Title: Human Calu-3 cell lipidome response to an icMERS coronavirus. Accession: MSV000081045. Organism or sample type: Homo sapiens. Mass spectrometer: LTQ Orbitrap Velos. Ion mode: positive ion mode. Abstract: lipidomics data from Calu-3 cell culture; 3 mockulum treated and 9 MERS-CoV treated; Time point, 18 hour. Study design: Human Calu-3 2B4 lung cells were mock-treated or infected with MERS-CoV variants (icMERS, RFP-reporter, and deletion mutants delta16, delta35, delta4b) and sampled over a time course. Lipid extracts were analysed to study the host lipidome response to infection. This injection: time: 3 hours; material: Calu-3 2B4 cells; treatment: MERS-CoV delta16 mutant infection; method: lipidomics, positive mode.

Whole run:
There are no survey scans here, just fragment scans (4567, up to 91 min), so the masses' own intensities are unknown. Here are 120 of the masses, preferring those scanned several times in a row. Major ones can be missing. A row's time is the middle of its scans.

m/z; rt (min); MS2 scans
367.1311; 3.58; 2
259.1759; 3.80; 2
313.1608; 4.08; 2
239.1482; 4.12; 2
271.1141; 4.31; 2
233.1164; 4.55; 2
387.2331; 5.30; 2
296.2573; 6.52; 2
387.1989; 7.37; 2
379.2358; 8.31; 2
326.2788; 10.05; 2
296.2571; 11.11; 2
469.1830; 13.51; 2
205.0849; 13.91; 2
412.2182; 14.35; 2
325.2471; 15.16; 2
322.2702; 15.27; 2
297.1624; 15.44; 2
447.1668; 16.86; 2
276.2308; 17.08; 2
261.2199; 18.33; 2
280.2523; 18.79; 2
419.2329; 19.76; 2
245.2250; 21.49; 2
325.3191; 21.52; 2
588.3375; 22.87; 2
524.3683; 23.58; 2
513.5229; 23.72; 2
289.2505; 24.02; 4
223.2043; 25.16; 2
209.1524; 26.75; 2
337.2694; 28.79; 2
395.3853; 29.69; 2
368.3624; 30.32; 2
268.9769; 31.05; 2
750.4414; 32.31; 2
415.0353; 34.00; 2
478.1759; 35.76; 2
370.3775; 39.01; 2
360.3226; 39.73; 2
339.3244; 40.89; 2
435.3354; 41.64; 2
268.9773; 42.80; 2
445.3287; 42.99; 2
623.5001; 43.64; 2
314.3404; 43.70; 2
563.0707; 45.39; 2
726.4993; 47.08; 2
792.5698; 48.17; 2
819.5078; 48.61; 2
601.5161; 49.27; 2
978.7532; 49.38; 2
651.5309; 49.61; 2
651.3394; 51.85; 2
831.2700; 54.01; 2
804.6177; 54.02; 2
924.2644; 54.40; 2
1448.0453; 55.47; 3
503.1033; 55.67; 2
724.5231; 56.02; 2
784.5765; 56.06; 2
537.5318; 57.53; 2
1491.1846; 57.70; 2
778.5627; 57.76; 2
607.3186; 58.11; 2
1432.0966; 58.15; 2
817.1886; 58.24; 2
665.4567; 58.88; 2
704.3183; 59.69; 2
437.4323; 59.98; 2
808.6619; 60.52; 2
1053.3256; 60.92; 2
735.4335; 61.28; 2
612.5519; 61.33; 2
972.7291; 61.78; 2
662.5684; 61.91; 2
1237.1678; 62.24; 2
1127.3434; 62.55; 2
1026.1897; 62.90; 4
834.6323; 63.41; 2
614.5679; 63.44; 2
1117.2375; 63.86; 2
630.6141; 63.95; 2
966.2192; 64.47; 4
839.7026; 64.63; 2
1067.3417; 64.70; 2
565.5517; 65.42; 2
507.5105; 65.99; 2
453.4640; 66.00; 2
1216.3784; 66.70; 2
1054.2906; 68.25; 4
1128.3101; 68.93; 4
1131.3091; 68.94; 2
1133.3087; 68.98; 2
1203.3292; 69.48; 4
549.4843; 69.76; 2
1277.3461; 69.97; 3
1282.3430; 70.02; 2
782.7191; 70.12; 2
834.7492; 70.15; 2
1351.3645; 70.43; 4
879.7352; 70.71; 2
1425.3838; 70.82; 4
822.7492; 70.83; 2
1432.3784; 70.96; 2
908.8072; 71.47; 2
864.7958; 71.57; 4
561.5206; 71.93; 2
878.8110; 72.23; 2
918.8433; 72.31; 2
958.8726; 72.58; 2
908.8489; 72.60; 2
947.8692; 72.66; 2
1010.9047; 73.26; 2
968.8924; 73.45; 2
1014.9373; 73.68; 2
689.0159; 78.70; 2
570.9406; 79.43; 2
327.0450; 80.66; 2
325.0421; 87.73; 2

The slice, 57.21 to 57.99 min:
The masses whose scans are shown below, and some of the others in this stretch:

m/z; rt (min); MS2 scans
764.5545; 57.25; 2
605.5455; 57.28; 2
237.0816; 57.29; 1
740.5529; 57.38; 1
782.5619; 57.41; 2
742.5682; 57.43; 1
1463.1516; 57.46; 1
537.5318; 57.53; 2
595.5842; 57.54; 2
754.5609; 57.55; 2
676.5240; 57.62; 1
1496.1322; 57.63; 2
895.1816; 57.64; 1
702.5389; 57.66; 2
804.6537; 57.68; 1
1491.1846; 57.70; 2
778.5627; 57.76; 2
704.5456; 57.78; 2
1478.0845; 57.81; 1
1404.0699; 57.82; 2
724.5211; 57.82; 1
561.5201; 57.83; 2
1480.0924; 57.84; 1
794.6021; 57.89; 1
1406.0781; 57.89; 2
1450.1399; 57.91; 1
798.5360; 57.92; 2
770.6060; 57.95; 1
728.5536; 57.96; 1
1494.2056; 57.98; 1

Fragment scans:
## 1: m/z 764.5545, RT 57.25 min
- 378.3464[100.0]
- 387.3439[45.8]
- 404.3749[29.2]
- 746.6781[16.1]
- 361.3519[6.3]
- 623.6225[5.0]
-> Composition C44H79NO7P+; not identified further. This scan alone may not settle the call.

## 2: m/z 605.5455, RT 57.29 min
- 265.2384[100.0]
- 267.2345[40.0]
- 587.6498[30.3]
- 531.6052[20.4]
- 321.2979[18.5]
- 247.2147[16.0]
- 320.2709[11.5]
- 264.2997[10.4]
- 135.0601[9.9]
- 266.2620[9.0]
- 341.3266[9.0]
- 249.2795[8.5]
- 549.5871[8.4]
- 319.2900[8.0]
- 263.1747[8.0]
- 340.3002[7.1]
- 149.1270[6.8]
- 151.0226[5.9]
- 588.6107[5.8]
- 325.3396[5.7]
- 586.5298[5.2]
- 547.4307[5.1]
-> Composition C39H73O4+; not identified further. This scan alone may not settle the call.

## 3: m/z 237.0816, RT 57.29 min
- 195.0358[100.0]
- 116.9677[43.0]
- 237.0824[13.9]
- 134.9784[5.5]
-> Reads as inorganic or metal-containing ion.

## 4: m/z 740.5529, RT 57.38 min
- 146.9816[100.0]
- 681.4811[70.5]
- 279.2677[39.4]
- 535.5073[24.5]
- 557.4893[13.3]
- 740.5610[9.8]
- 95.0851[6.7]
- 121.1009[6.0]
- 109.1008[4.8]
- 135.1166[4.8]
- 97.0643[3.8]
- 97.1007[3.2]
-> C40H80NNaO7P+; most likely C40H80NO7P as [M+Na]+. No structure assigned. Class: Glycerophospholipids.
Peaks: 740.5610 precursor; 681.4811 C37H71NaO7P+; 557.4893 C35H66NaO3+; 279.2677 C19H35O+; 146.9816 C2H5NaO4P+; 135.1166 C10H15+; 121.1009 C9H13+; 109.1008 C8H13+; 95.0851 C7H11+

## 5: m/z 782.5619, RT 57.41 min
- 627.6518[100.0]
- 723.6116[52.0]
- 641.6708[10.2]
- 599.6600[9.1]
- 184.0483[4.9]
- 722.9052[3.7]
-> Composition C42H82NNaO8P+; not identified further. This scan alone may not settle the call. Much of the strong signal is not assigned to this ion.

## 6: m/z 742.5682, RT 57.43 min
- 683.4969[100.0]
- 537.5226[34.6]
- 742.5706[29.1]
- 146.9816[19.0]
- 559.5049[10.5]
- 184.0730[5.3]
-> C40H82NNaO7P+; most likely C40H82NO7P as [M+Na]+. No structure assigned.
Peaks: 742.5706 precursor; 683.4969 C37H73NaO7P+; 559.5049 C35H68NaO3+; 537.5226 C35H69O3+; 146.9816 C2H5NaO4P+

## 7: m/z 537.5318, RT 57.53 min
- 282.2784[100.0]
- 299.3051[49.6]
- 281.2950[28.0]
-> Likely N-[2-(hexadecanoylamino)ethyl]hexadecanamide, CCCCCCCCCCCCCCCC(=O)NCCNC(=O)CCCCCCCCCCCCCCC or a close isomer (C34H68N2O2, [M+H]+).
Peaks: 299.3051 C18H39N2O+; 282.2784 C18H36NO+; 281.2950 C18H37N2+

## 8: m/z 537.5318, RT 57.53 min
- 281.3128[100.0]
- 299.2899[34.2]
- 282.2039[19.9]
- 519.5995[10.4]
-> Ion formula probably C34H69N2O2+. This scan alone may not settle the call. Much of the strong signal is not assigned to this ion.

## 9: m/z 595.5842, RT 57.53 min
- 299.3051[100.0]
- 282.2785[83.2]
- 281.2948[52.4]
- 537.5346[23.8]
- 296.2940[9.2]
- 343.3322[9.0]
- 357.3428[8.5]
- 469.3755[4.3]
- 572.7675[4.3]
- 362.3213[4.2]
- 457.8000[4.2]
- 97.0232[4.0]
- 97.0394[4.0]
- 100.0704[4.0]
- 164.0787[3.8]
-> Formula candidates: C36H75N4O2+ 0.17. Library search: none.

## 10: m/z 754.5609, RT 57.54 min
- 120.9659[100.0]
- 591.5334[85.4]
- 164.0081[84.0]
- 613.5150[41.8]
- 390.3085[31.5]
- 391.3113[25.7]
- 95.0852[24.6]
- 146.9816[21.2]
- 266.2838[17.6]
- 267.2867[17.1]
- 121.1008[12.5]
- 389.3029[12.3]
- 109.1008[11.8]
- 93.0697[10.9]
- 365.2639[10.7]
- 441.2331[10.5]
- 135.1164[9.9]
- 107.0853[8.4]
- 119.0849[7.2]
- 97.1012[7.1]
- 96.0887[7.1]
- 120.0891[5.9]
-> Fragments with one fitting formula: 135.1164 C10H15+, 121.1008 C9H13+, 119.0849 C9H11+, 109.1008 C8H13+, 107.0853 C8H11+, 97.1012 C7H13+, 95.0852 C7H11+, 93.0697 C7H9+. No confident formula. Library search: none.

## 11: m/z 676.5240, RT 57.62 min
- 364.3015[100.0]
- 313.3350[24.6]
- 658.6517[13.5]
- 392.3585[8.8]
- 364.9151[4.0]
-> Ion formula probably C37H75NO7P+. This scan alone may not settle the call.

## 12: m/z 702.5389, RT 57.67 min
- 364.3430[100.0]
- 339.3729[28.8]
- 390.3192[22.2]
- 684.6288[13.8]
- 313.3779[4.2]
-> Ion formula probably C39H77NO7P+. This scan alone may not settle the call. Much of the strong signal is not assigned to this ion.

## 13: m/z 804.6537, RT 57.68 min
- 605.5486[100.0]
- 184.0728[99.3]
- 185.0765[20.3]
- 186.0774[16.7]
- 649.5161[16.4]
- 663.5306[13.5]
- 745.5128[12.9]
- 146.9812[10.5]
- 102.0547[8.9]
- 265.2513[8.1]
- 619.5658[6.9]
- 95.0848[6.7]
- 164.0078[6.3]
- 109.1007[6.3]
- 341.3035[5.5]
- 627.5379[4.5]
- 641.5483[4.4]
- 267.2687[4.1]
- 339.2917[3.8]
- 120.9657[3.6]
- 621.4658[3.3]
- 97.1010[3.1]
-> Fragments with one fitting formula: 109.1007 C8H13+, 102.0547 C4H8NO2+, 95.0848 C7H11+. No confident formula. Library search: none.

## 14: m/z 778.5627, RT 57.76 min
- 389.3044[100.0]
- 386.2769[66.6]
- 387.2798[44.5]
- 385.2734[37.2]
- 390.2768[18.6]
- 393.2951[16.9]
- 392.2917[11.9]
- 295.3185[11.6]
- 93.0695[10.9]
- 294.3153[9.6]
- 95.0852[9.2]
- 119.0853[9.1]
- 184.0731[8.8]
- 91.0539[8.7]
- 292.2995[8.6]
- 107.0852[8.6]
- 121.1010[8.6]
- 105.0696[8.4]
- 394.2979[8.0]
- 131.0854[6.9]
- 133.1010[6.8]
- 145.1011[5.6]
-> Ion formula probably C45H79NO7P+. What was isolated is the M+2 isotope of that ion.

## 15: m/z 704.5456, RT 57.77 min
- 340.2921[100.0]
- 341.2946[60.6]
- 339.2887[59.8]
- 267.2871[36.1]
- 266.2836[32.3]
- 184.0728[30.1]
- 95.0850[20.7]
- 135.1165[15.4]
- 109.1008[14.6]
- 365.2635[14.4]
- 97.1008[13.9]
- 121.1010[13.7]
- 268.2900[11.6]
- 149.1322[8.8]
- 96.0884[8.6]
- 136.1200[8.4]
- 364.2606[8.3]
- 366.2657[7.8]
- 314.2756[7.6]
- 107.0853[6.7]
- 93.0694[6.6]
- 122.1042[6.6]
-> Ion formula probably C39H77NO7P+. What was isolated is the M+2 isotope of that ion.

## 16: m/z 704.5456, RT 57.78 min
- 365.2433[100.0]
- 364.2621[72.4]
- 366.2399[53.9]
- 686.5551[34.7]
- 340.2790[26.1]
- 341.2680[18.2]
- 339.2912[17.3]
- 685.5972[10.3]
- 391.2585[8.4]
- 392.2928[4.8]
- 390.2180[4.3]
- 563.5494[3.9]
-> Ion formula probably C39H77NO7P+. What was isolated is the M+2 isotope of that ion.

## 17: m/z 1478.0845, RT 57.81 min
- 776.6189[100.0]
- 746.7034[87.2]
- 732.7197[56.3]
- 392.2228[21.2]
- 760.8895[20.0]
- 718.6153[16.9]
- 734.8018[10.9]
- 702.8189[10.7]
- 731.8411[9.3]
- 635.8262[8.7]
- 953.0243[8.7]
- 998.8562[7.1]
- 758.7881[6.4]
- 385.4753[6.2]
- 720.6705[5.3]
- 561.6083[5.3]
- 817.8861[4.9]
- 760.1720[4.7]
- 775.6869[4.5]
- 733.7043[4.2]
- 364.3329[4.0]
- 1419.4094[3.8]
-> Composition C82H156N2NaO14P2+; not identified further. This ion alone may not settle the call. Much of the strong signal is not assigned to this ion.

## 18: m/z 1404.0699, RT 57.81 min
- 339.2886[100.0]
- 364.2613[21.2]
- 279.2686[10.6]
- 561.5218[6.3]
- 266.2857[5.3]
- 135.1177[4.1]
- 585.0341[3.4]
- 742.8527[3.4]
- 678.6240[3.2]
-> Probably PE O-34:2, C39H76NO7P, as [2M+H]+. This ion alone may not settle the call.
Peaks: 339.2886 C21H39O3+; 279.2686 C19H35O+

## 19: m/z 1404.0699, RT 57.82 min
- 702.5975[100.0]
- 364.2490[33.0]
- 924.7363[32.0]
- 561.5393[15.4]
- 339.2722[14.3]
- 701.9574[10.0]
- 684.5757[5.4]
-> Ion formula probably C78H153N2O14P2+. This ion alone may not settle the call. Much of the strong signal is not assigned to this ion.

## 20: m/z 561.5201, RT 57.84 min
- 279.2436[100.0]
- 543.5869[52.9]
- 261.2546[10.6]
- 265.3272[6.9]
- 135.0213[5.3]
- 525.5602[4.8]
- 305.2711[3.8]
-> Ion formula probably C37H69O3+. This scan alone may not settle the call. Much of the strong signal is not assigned to this ion.

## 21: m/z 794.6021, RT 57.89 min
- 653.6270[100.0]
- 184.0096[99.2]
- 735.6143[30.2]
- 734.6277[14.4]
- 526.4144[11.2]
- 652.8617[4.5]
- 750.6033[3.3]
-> Ion formula probably C46H85NO7P+. This scan alone may not settle the call.

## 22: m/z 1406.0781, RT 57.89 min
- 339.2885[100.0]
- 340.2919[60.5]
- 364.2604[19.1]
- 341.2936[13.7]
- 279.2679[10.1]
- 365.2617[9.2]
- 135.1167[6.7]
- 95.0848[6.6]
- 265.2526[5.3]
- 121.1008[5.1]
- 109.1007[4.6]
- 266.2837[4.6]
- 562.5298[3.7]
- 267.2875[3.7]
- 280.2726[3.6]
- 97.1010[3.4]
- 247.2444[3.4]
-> Fragments with one fitting formula: 135.1167 C10H15+, 121.1008 C9H13+, 95.0848 C7H11+. No confident formula. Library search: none.

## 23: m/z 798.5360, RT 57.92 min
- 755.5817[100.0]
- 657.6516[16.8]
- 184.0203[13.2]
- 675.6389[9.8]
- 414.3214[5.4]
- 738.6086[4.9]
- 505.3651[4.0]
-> Composition C45H78NNaO7P+; not identified further. This scan alone may not settle the call. Much of the strong signal is not assigned to this ion.

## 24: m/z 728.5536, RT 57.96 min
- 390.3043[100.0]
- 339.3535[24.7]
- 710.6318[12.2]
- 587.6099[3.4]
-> Tentatively the lipid PE 36:1 (C41H80NO8P, [M+H-H2O]+). This scan alone may not settle the call.

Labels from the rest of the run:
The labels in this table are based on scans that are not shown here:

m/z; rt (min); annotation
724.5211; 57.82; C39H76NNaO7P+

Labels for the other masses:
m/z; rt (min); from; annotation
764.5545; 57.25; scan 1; probably C44H79NO7P+
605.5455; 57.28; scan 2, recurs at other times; probably C39H73O4+ (perhaps background, or a peak's tail)
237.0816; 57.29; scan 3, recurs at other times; probably an inorganic or metal-containing ion (perhaps background, or a peak's tail)
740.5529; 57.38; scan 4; probably C40H80NO7P [M+Na]+
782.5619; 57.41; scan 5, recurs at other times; probably C42H82NNaO8P+ (the spectrum may be mixed) (perhaps background, or a peak's tail)
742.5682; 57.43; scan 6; probably C40H82NO7P [M+Na]+
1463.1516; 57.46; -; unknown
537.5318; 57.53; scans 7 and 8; likely N-[2-(hexadecanoylamino)ethyl]hexadecanamide or an isomer, C34H68N2O2 [M+H]+, usually a lab contaminant
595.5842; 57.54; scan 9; unknown
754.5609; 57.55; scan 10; unknown
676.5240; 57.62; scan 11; tentatively C37H75NO7P+
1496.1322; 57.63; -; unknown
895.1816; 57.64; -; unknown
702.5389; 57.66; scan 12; tentatively C39H77NO7P+ (the spectrum may be mixed)
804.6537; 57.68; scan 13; unknown
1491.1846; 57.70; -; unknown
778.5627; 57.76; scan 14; perhaps an isotope peak of C45H79NO7P+
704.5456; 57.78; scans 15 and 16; perhaps an isotope peak of C39H77NO7P+
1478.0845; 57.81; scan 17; probably C82H156N2NaO14P2+ (the spectrum may be mixed)
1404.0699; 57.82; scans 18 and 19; likely PE O-34:2, C39H76NO7P [2M+H]+
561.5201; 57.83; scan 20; tentatively C37H69O3+ (the spectrum may be mixed)
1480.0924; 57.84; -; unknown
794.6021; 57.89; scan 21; tentatively C46H85NO7P+
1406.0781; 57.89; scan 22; unknown
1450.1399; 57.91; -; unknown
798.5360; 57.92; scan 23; probably C45H78NNaO7P+ (the spectrum may be mixed)
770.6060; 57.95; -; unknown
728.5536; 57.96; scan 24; tentatively PE 36:1, C41H80NO8P [M+H-H2O]+
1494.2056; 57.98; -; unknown